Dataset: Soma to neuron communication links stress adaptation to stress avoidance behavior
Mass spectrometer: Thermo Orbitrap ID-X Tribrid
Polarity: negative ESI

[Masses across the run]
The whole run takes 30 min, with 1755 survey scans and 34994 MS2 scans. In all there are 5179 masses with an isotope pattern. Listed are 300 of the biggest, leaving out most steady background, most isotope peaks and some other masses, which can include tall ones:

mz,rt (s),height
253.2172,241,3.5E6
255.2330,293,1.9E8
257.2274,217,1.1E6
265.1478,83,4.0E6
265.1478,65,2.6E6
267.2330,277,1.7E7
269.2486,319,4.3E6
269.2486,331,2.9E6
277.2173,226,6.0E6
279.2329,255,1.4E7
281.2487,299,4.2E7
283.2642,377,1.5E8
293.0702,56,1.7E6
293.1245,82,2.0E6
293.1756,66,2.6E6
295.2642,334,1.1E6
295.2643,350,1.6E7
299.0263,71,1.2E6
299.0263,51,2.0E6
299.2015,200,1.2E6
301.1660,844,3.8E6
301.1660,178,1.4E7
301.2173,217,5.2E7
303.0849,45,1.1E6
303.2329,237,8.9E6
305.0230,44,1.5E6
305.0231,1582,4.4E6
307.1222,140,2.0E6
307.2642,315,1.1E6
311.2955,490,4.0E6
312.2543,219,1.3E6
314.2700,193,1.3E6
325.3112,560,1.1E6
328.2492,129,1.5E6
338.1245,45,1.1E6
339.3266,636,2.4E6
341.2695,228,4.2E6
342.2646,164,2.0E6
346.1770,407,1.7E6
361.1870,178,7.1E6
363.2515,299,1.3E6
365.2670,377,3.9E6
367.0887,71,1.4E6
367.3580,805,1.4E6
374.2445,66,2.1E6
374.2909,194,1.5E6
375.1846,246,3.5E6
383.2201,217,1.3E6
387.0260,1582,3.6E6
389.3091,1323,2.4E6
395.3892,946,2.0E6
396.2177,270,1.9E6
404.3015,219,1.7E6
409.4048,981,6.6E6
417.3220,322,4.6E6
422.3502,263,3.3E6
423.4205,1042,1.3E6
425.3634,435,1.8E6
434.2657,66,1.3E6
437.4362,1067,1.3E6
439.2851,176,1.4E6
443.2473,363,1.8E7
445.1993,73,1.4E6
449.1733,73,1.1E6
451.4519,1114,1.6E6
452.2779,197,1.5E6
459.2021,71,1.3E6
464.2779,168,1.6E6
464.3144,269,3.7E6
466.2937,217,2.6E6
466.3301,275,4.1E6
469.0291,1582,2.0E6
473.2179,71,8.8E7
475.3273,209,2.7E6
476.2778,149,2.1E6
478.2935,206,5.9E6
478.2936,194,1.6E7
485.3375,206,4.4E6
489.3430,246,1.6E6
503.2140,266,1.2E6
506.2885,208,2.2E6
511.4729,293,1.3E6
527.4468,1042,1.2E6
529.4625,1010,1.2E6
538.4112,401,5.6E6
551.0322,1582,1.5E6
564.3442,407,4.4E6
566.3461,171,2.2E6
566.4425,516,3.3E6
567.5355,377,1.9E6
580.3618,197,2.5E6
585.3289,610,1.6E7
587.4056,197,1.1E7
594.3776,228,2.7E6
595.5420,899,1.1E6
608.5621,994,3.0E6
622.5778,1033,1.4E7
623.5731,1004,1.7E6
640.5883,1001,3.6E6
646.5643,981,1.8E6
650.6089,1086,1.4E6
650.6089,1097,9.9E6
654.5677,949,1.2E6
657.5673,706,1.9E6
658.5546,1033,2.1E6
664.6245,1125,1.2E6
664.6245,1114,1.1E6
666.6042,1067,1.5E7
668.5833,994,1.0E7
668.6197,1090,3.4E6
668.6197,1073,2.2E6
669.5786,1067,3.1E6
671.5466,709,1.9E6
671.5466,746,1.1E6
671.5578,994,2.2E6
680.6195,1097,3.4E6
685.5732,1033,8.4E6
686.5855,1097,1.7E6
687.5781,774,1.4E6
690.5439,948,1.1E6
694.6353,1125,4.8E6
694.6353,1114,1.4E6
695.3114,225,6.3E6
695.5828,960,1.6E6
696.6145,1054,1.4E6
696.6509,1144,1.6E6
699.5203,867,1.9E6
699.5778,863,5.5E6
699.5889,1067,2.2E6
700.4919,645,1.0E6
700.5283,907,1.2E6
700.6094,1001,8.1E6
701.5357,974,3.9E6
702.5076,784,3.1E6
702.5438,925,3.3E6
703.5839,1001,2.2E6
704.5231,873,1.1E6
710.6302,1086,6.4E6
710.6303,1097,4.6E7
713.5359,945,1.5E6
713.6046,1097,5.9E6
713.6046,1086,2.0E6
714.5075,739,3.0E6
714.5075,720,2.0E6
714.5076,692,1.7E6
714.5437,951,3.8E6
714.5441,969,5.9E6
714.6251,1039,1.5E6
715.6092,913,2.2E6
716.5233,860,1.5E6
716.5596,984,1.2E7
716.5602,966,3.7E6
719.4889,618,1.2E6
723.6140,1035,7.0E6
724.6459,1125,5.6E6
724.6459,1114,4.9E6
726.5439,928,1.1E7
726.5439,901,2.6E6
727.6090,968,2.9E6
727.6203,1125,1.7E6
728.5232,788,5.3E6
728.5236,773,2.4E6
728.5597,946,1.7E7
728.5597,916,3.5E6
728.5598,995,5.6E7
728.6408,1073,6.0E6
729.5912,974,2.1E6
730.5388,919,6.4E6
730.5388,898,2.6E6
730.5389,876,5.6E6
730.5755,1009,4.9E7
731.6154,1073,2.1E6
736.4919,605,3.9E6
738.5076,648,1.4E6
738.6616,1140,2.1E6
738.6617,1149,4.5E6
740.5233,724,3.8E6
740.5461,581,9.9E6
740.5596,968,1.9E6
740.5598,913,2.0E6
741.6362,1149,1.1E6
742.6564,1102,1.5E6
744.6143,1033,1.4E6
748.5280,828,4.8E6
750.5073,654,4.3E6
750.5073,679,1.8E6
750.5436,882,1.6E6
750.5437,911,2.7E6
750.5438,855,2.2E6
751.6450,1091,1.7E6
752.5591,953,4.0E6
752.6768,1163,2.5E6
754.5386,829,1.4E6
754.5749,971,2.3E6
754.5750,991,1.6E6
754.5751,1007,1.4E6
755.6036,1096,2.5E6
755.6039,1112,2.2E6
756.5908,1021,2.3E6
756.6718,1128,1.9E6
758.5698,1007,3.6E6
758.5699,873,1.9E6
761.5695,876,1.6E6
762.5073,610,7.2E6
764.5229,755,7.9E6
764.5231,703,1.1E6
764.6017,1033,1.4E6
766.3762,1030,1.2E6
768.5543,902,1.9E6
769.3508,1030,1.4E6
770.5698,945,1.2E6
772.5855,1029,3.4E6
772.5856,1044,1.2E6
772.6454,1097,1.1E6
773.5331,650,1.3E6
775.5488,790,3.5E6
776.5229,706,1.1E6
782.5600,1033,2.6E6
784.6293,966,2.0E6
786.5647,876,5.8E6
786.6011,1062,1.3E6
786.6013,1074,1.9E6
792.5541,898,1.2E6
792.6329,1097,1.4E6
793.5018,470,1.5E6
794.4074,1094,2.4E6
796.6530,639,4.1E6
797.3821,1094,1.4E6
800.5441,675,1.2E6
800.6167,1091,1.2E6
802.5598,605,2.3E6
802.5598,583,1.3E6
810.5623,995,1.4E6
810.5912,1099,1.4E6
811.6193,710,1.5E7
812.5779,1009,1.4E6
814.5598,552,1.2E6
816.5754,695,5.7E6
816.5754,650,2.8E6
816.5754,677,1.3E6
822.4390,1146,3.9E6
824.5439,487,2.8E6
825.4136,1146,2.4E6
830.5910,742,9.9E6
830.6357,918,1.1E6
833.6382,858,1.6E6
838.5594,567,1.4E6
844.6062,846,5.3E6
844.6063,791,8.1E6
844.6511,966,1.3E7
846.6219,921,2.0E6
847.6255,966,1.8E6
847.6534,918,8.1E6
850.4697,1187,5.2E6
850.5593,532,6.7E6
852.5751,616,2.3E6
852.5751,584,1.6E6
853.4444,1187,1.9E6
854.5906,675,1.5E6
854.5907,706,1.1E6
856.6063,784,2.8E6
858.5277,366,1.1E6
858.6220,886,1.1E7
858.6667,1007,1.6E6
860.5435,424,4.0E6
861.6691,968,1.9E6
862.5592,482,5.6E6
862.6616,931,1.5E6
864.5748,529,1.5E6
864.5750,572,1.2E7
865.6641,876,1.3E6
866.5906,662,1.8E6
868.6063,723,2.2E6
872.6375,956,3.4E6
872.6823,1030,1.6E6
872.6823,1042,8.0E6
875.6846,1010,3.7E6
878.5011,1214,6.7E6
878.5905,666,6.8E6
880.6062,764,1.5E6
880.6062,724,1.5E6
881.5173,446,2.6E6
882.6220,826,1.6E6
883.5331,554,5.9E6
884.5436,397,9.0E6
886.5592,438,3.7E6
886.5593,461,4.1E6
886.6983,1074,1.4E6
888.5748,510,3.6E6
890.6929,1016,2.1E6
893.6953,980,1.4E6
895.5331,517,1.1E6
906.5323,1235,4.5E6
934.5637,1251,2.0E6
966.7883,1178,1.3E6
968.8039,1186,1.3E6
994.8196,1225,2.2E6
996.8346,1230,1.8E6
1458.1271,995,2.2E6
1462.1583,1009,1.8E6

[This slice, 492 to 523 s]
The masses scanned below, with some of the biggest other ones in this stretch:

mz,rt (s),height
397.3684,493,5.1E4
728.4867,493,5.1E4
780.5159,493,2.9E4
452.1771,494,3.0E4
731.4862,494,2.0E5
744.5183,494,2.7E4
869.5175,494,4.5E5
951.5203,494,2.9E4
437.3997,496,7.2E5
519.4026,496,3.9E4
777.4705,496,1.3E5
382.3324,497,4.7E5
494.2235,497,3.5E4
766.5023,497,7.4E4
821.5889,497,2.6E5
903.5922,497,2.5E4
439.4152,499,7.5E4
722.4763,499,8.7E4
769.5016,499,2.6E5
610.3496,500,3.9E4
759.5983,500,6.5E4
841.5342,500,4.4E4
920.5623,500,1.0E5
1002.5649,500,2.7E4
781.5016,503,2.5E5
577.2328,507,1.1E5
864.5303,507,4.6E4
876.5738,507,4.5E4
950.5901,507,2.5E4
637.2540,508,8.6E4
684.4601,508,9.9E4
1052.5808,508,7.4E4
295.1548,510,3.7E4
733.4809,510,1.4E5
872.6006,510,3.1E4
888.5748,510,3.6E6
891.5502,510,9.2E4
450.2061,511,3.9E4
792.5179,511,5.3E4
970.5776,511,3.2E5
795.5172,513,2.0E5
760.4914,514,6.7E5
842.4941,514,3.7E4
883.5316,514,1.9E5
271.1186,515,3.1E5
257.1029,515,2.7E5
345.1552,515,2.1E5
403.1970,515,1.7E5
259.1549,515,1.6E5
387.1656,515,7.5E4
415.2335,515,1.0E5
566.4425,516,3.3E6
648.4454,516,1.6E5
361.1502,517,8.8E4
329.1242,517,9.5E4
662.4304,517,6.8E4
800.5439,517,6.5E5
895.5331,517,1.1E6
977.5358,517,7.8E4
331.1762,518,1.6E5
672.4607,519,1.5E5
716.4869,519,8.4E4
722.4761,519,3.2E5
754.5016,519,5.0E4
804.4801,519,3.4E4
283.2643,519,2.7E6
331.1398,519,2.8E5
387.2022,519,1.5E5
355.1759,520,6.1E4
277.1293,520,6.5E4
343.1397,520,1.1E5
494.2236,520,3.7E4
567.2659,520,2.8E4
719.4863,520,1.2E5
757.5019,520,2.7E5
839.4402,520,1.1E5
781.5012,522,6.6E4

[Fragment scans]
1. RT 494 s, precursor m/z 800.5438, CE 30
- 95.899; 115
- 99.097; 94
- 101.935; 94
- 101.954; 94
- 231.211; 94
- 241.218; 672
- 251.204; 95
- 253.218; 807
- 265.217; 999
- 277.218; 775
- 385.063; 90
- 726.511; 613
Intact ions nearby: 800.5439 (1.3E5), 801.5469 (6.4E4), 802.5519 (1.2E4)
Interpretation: Fragments are those of a phosphatidylcholine. Mass fits PC 33:3, C41H76NO8P, as [M+CH3COO]-. Only the total of carbons and double bonds is known.
Assigned peaks:
- 231.211 C17H27-
- 241.218 C15H29O2-
- 253.218 C16H29O2-
- 265.217 C17H29O2-
- 277.218 C18H29O2-

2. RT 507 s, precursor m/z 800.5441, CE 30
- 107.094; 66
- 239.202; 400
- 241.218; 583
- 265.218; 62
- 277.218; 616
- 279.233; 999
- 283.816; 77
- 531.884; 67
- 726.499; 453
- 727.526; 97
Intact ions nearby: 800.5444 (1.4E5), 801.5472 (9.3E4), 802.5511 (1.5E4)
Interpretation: Best ion formula, uncertain: C43H79NO10P-.
Assigned peaks:
- 239.202 C15H27O2-
- 241.218 C15H29O2-
- 277.218 C18H29O2-
- 279.233 C18H31O2-

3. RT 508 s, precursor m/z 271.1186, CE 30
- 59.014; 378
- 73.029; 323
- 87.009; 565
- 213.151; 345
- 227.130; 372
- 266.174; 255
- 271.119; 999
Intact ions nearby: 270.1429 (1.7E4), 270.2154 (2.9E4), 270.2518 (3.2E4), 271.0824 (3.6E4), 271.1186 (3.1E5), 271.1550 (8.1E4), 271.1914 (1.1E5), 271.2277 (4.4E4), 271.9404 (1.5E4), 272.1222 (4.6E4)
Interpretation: Best ion formula, uncertain: C13H19O6-.
Assigned peaks:
- 59.014 C2H3O2-
- 73.029 C3H5O2-
- 87.009 C3H3O3-
- 227.130 C12H19O4- loss of CO2
- 271.119 C13H19O6- (precursor)

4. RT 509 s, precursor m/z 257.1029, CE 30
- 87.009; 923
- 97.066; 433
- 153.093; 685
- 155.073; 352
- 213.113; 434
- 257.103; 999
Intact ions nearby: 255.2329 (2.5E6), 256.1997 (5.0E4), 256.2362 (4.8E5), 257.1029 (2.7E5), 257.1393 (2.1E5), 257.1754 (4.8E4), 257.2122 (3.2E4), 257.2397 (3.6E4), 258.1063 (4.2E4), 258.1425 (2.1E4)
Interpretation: The ion is C12H17O6-.
Assigned peaks:
- 87.009 C3H3O3-
- 97.066 C6H9O-
- 153.093 C9H13O2-
- 213.113 C11H17O4- loss of CO2
- 257.103 C12H17O6- (precursor)

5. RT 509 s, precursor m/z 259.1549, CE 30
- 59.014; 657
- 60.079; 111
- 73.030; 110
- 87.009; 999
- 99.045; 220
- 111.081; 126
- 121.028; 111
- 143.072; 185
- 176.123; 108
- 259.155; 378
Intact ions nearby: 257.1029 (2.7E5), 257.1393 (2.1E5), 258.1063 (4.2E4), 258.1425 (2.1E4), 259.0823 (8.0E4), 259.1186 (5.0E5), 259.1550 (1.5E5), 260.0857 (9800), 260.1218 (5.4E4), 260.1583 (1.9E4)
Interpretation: The ion is C13H23O5-.
Assigned peaks:
- 59.014 C2H3O2-
- 73.030 C3H5O2-
- 87.009 C3H3O3-
- 99.045 C5H7O2-
- 111.081 C7H11O-
- 143.072 C7H11O3-
- 259.155 C13H23O5- (precursor)

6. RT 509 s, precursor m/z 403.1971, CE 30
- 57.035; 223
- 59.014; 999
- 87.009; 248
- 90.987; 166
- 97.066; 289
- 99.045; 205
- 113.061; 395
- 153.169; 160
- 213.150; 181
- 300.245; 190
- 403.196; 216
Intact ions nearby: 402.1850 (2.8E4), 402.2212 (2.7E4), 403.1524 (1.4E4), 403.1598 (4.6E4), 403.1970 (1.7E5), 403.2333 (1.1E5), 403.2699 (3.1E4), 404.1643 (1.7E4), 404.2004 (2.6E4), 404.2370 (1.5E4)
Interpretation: The ion is C19H31O9-.
Assigned peaks:
- 57.035 C3H5O-
- 59.014 C2H3O2-
- 87.009 C3H3O3-
- 97.066 C6H9O-
- 99.045 C5H7O2-
- 113.061 C6H9O2-
- 213.150 C12H21O3-
- 403.196 C19H31O9- (precursor)

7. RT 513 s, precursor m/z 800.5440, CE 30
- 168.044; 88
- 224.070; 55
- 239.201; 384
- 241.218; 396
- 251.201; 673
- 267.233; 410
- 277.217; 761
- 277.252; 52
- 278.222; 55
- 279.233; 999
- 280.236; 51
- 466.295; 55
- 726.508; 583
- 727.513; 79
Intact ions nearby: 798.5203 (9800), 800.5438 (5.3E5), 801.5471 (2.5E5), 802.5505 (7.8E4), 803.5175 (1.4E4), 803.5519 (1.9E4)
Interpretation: Level 3: PC 33:3 | C41H76NO8P | [M+CH3COO]-.
Assigned peaks:
- 168.044 C4H11NO4P-
- 224.070 C7H15NO5P-
- 239.201 C15H27O2-
- 241.218 C15H29O2-
- 251.201 C16H27O2-
- 267.233 C17H31O2-
- 277.217 C18H29O2-
- 279.233 C18H31O2-
- 466.295 C22H45NO7P-
- 726.508 C40H73NO8P- loss of C3H6O2

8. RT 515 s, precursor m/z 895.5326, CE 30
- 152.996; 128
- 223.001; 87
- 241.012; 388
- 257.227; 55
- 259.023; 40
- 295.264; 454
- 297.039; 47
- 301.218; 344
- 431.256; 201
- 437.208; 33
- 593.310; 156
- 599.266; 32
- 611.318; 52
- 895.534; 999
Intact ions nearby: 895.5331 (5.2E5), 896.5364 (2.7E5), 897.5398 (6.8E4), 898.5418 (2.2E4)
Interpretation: Fragments are those of a phosphatidylinositol. Mass fits PI 19:1_20:5, C48H81O13P, as [M-H]-.
Assigned peaks:
- 152.996 C3H6O5P-
- 223.001 C6H8O7P-
- 241.012 C6H10O8P-
- 257.227 C19H29-
- 259.023 C6H12O9P-
- 295.264 C19H35O2-
- 297.039 C9H14O9P-
- 301.218 C20H29O2-
- 431.256 C22H40O6P-
- 593.310 C28H50O11P-
- 895.534 C48H80O13P- (precursor)

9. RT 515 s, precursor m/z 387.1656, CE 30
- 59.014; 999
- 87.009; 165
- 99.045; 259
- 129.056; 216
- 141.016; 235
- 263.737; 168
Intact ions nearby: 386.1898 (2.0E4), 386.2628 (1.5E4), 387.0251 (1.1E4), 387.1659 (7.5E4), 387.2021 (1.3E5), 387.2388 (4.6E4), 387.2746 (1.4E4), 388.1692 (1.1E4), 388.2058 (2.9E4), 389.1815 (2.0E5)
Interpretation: Best ion formula, uncertain: C18H27O9-. The spectrum may be mixed.
Assigned peaks:
- 59.014 C2H3O2-
- 87.009 C3H3O3-
- 99.045 C5H7O2-
- 129.056 C6H9O3-

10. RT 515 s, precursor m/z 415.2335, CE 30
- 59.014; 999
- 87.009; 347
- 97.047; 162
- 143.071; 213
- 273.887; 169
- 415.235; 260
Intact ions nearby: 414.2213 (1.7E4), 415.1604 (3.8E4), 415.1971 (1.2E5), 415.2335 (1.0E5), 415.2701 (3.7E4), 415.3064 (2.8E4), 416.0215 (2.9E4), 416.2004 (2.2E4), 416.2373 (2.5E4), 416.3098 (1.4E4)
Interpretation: Best ion formula, uncertain: C21H35O8-. The spectrum may be mixed.
Assigned peaks:
- 59.014 C2H3O2-
- 87.009 C3H3O3-
- 143.071 C7H11O3-
- 415.235 C21H35O8- (precursor)

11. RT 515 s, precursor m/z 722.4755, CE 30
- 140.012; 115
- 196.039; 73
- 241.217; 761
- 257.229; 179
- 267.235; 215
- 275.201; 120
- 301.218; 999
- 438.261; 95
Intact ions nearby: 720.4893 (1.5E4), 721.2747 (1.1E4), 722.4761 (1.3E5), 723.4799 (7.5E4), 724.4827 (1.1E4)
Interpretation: Lipid: PE 15:0_20:5 (C40H70NO8P, [M-H]-). Double-bond positions are not determined.
Assigned peaks:
- 140.012 C2H7NO4P-
- 196.039 C5H11NO5P-
- 241.217 C15H29O2-
- 275.201 C18H27O2-
- 301.218 C20H29O2-
- 438.261 C20H41NO7P-

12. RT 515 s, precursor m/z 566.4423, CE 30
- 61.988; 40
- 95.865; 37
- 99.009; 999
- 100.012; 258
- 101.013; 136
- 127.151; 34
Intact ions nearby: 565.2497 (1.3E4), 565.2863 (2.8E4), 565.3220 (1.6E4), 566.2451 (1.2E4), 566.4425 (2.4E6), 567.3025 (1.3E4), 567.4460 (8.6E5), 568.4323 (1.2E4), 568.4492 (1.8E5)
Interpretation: Best ion formula, uncertain: C33H60NO6-. This scan alone may not settle the call.
Assigned peaks:
- 99.009 C4H3O3-

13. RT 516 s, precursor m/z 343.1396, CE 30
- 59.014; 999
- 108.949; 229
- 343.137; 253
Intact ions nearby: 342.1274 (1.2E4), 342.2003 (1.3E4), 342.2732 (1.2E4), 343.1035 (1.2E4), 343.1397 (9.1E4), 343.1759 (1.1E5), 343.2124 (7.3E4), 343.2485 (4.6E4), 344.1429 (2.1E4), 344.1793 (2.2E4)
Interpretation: Best ion formula, uncertain: C16H23O8-. This scan alone may not settle the call. The spectrum may be mixed.
Assigned peaks:
- 59.014 C2H3O2-
- 343.137 C16H23O8- (precursor)

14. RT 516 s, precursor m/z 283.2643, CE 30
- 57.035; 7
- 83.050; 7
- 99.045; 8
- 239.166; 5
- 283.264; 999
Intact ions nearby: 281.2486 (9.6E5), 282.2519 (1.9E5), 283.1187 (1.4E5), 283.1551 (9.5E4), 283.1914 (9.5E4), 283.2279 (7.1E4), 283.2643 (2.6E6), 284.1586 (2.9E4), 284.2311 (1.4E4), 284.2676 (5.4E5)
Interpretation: Ion C18H35O2-, likely [M-H]- of C18H36O2; structure open.
Assigned peaks:
- 57.035 C3H5O-
- 83.050 C5H7O-
- 99.045 C5H7O2-
- 283.264 C18H35O2- (precursor)

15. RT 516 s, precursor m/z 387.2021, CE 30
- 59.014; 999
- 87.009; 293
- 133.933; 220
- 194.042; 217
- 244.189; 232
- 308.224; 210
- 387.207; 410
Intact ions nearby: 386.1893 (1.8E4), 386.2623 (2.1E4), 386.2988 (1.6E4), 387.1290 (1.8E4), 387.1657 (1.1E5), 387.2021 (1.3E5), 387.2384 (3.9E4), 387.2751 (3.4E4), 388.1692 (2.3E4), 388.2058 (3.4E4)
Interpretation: Best ion formula, uncertain: C19H31O8-. The spectrum may be mixed.
Assigned peaks:
- 59.014 C2H3O2-
- 87.009 C3H3O3-
- 387.207 C19H31O8- (precursor)

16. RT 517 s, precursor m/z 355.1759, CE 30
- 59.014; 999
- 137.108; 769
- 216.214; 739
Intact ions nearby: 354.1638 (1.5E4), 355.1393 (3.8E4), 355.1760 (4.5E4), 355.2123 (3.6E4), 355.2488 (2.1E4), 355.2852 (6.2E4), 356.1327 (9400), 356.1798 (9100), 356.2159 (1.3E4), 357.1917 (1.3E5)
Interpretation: Best ion formula, uncertain: C18H27O7-. The spectrum may be mixed.

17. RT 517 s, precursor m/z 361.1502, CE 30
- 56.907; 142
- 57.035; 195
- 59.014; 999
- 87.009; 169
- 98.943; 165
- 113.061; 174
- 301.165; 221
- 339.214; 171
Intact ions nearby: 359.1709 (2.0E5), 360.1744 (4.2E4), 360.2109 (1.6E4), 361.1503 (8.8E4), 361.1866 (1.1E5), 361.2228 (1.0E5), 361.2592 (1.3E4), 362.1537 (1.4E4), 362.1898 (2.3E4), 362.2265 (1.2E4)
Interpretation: The ion is C16H25O9-. This scan alone may not settle the call. The spectrum may be mixed.
Assigned peaks:
- 57.035 C3H5O-
- 59.014 C2H3O2-
- 87.009 C3H3O3-
- 113.061 C6H9O2-

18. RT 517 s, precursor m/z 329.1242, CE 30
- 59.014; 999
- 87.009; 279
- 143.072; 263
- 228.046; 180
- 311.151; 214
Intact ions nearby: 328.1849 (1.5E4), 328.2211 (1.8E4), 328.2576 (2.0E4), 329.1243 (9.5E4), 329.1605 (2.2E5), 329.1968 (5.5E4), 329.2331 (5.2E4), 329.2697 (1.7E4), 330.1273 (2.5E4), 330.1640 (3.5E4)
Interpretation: Best ion formula, uncertain: C15H21O8-. The spectrum may be mixed.
Assigned peaks:
- 59.014 C2H3O2-
- 87.009 C3H3O3-
- 143.072 C7H11O3-

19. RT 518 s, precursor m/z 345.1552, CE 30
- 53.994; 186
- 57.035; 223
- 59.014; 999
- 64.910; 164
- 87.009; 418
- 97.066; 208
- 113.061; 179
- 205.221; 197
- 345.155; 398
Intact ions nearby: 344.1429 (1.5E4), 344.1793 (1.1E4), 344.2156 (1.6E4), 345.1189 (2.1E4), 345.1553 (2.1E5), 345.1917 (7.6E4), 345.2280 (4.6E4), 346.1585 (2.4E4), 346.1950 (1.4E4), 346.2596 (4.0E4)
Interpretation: The ion is C16H25O8-.
Assigned peaks:
- 57.035 C3H5O-
- 59.014 C2H3O2-
- 87.009 C3H3O3-
- 97.066 C6H9O-
- 113.061 C6H9O2-
- 345.155 C16H25O8- (precursor)

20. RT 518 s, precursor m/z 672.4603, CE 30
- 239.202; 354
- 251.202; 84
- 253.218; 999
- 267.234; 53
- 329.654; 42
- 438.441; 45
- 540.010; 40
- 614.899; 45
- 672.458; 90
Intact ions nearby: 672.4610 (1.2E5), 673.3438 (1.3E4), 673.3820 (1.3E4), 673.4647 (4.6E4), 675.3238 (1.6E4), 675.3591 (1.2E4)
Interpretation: Ion C36H67NO8P-, likely [M-H]- of C36H68NO8P; structure open. Likely class: Glycerophospholipids.
Assigned peaks:
- 239.202 C15H27O2-
- 251.202 C16H27O2-
- 253.218 C16H29O2-
- 267.234 C17H31O2-
- 672.458 C36H67NO8P- (precursor)

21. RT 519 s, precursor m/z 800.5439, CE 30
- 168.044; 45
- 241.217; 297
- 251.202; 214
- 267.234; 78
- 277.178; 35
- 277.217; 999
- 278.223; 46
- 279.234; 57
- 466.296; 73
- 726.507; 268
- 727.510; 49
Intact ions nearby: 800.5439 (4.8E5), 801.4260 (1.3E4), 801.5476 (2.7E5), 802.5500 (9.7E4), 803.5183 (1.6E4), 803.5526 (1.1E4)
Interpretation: Level 3: PC 15:0_18:3 | C41H76NO8P | [M+CH3COO]-.
Assigned peaks:
- 168.044 C4H11NO4P-
- 241.217 C15H29O2-
- 251.202 C16H27O2-
- 267.234 C17H31O2-
- 277.217 C18H29O2-
- 279.234 C18H31O2-
- 726.507 C40H73NO8P- loss of C3H6O2

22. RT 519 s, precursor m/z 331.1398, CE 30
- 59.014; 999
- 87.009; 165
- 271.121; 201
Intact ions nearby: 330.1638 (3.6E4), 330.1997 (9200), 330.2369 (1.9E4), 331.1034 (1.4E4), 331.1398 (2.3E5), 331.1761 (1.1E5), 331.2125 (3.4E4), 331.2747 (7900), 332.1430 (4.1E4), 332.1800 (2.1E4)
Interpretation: The ion is C15H23O8-.
Assigned peaks:
- 59.014 C2H3O2-
- 87.009 C3H3O3-

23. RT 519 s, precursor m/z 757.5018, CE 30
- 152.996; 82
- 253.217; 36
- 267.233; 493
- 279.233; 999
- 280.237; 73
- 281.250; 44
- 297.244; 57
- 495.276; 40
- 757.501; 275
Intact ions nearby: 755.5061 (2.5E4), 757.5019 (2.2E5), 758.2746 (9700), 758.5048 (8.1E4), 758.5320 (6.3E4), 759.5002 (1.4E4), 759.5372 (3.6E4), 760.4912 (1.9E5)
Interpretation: Fragments are those of a phosphatidylglycerol (or its isomer BMP). Mass fits PG 17:1_18:2, C41H75O10P, as [M-H]-.
Assigned peaks:
- 152.996 C3H6O5P-
- 267.233 C17H31O2-
- 279.233 C18H31O2-
- 297.244 C18H33O3-
- 757.501 C41H74O10P- (precursor)

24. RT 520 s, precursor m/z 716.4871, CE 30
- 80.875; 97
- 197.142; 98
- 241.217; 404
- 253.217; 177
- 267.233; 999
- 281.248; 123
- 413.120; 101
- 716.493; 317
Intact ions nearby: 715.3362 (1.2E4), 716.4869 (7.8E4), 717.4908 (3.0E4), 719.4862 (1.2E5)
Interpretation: Tentative formulas, best first: C38H71NO9P- 0.88. If right, neutral C38H72NO9P, [M-H]-. If C38H71NO9P-: assigned ions: 281.248 C18H33O2-, 267.233 C17H31O2-, 253.217 C16H29O2-, 241.217 C15H29O2-.

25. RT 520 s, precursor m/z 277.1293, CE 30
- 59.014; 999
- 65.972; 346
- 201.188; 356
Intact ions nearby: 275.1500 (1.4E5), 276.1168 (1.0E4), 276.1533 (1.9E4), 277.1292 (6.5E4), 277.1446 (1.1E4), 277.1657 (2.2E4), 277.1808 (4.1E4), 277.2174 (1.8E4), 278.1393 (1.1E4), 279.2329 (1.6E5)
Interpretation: The ion is C12H21O7-. This scan alone may not settle the call. The spectrum may be mixed.
Assigned peaks:
- 59.014 C2H3O2-

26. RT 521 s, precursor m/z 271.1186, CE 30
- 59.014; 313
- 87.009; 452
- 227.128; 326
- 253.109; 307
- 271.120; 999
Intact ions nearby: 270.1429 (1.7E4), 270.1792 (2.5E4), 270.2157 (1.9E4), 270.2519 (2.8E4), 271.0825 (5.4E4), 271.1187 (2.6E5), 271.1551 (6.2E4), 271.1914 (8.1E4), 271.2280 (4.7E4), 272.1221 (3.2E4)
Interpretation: The ion is C13H19O6-.
Structure candidates for C13H20O6 [M-H]-, most likely first:
- Asperitaconic acid B, C=C(C(=O)O)C(CCCCCCOC(C)=O)C(=O)O, p=0.17
- Cylindrolactone A, CC1CCC(=O)CC(CC(O)C(=O)O)CCC(=O)O1, p=0.10
- none of these, p=0.73
Assigned peaks:
- 59.014 C2H3O2-
- 87.009 C3H3O3-
- 227.128 C12H19O4- loss of CO2
- 253.109 C13H17O5- loss of H2O
- 271.120 C13H19O6- (precursor)

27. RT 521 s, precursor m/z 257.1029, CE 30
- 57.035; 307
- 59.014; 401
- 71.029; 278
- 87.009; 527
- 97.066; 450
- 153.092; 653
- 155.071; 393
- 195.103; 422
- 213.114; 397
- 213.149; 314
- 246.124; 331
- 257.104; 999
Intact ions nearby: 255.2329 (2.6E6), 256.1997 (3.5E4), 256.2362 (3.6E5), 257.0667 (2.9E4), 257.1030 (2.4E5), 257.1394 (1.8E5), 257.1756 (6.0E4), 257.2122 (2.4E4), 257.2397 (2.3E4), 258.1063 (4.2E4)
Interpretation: The ion is C12H17O6-.
Assigned peaks:
- 57.035 C3H5O-
- 59.014 C2H3O2-
- 87.009 C3H3O3-
- 97.066 C6H9O-
- 153.092 C9H13O2-
- 155.071 C8H11O3-
- 195.103 C11H15O3- loss of CH2O3
- 213.114 C11H17O4- loss of CO2
- 257.104 C12H17O6- (precursor)

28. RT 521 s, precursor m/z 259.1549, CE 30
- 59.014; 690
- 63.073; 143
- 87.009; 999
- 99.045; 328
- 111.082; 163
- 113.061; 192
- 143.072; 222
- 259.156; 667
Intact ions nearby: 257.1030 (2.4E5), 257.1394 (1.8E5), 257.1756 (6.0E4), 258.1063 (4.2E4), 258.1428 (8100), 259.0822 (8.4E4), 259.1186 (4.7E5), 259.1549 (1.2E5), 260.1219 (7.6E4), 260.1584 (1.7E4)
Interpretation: The ion is C13H23O5-.
Assigned peaks:
- 59.014 C2H3O2-
- 87.009 C3H3O3-
- 99.045 C5H7O2-
- 111.082 C7H11O-
- 113.061 C6H9O2-
- 143.072 C7H11O3-
- 259.156 C13H23O5- (precursor)

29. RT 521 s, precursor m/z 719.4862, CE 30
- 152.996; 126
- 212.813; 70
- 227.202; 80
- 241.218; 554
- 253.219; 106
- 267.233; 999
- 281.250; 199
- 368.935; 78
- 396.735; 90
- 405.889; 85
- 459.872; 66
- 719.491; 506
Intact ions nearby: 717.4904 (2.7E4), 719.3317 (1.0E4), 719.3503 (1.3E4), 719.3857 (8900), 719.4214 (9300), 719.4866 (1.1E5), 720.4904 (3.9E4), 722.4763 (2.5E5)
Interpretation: phosphatidylglycerol (or its isomer BMP); PG 15:0_17:1; C38H73O10P; [M-H]-.
Assigned peaks:
- 152.996 C3H6O5P-
- 227.202 C14H27O2-
- 241.218 C15H29O2-
- 267.233 C17H31O2-
- 719.491 C38H72O10P- (precursor)

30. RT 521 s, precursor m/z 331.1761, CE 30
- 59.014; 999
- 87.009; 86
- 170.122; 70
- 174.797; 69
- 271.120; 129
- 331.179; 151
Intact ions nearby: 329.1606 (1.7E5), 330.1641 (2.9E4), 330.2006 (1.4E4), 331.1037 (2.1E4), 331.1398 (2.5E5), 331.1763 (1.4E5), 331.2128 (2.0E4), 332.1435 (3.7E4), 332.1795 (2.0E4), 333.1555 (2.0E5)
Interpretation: The ion is C16H27O7-.
Assigned peaks:
- 59.014 C2H3O2-
- 87.009 C3H3O3-
- 271.120 C13H19O6- loss of C3H8O
- 331.179 C16H27O7- (precursor)

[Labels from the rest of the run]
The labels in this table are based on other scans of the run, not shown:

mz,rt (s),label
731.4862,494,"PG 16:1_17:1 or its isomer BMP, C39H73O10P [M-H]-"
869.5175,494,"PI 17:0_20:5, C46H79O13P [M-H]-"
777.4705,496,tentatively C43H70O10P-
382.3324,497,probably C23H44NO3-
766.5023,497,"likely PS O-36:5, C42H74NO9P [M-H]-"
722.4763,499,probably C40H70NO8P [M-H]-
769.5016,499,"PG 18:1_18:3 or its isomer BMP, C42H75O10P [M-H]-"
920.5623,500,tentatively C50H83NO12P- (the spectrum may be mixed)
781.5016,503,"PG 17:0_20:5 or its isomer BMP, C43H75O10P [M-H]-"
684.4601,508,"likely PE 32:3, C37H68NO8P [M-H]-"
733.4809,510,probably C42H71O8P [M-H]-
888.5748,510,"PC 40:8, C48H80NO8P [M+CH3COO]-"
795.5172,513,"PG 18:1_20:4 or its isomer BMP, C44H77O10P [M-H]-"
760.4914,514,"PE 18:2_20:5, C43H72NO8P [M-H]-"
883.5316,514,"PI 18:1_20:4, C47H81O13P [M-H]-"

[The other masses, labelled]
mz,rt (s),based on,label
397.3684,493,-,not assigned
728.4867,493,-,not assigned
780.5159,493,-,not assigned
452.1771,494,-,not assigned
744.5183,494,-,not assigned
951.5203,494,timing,probably [M-H+CH3COONa]- of the molecule that gives 869.5175 (PI 17:0_20:5)
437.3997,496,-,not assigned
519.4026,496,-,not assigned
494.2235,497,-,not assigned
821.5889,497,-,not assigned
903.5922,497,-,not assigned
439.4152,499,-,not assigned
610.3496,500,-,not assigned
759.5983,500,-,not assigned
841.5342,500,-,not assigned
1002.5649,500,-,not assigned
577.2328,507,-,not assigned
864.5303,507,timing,probably [M+Cl]- of the molecule that gives 888.5748 (PC 40:8)
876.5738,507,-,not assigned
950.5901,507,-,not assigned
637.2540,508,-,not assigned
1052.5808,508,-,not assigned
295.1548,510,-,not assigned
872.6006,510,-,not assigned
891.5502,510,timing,probably [M+NO3]- of the molecule that gives 888.5748 (PC 40:8)
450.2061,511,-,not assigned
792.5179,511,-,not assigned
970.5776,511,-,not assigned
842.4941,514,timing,probably [M-H+CH3COONa]- of the molecule that gives 760.4914 (PE 18:2_20:5)
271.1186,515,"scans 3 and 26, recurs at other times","tentatively C13H19O6- (perhaps background, or a peak's tail)"
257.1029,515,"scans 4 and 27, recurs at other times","C12H17O6- (perhaps background, or a peak's tail)"
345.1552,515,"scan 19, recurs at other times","C16H25O8- (perhaps background, or a peak's tail)"
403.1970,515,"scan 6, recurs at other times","C19H31O9- (perhaps background, or a peak's tail)"
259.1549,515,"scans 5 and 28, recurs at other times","C13H23O5- (perhaps background, or a peak's tail)"
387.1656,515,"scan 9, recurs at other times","tentatively C18H27O9- (the spectrum may be mixed) (perhaps background, or a peak's tail)"
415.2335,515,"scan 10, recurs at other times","tentatively C21H35O8- (the spectrum may be mixed) (perhaps background, or a peak's tail)"
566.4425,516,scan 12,tentatively C33H60NO6-
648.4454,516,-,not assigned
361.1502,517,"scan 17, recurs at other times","probably C16H25O9- (the spectrum may be mixed) (perhaps background, or a peak's tail)"
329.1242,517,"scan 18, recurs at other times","tentatively C15H21O8- (the spectrum may be mixed) (perhaps background, or a peak's tail)"
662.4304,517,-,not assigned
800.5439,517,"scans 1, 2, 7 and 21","PC 33:3, C41H76NO8P [M+CH3COO]-"
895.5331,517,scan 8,"PI 19:1_20:5, C48H81O13P [M-H]-"
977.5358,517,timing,probably [M-H+CH3COONa]- of the molecule that gives 895.5331 (PI 19:1_20:5)
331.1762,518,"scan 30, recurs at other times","C16H27O7- (perhaps background, or a peak's tail)"
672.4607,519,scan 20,probably C36H68NO8P [M-H]-
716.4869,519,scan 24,not assigned
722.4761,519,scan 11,"PE 15:0_20:5, C40H70NO8P [M-H]-"
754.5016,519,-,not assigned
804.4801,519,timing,probably [M-H+CH3COONa]- of the molecule that gives 722.4761 (PE 15:0_20:5)
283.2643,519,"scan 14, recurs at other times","probably C18H36O2 [M-H]- (perhaps background, or a peak's tail)"
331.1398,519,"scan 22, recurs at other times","C15H23O8- (perhaps background, or a peak's tail)"
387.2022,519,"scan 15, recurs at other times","tentatively C19H31O8- (the spectrum may be mixed) (perhaps background, or a peak's tail)"
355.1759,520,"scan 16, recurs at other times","tentatively C18H27O7- (the spectrum may be mixed) (perhaps background, or a peak's tail)"
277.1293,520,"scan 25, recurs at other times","probably C12H21O7- (the spectrum may be mixed) (perhaps background, or a peak's tail)"
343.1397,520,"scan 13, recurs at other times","tentatively C16H23O8- (the spectrum may be mixed) (perhaps background, or a peak's tail)"
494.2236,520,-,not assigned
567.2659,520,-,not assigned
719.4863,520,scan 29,"PG 15:0_17:1 or its isomer BMP, C38H73O10P [M-H]-"
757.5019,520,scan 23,"PG 17:1_18:2 or its isomer BMP, C41H75O10P [M-H]-"
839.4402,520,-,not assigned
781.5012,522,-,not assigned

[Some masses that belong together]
- At 494 s, 2 masses probably come from one molecule, PI 17:0_20:5 (C46H79O13P): 869.5175 [M-H]- and 951.5203 [M-H+CH3COONa]-.
- At 510 s, 3 masses probably come from one molecule, PC 40:8 (C48H80NO8P): 888.5748 [M+CH3COO]-, 864.5303 [M+Cl]- and 891.5502 [M+NO3]-.
- At 514 s, 2 masses probably come from one molecule, PE 18:2_20:5 (C43H72NO8P): 760.4914 [M-H]- and 842.4941 [M-H+CH3COONa]-.
- At 517 s, 2 masses probably come from one molecule, PI 19:1_20:5 (C48H81O13P): 895.5331 [M-H]- and 977.5358 [M-H+CH3COONa]-.
- At 519 s, 2 masses probably come from one molecule, PE 15:0_20:5 (C40H70NO8P): 722.4761 [M-H]- and 804.4801 [M-H+CH3COONa]-.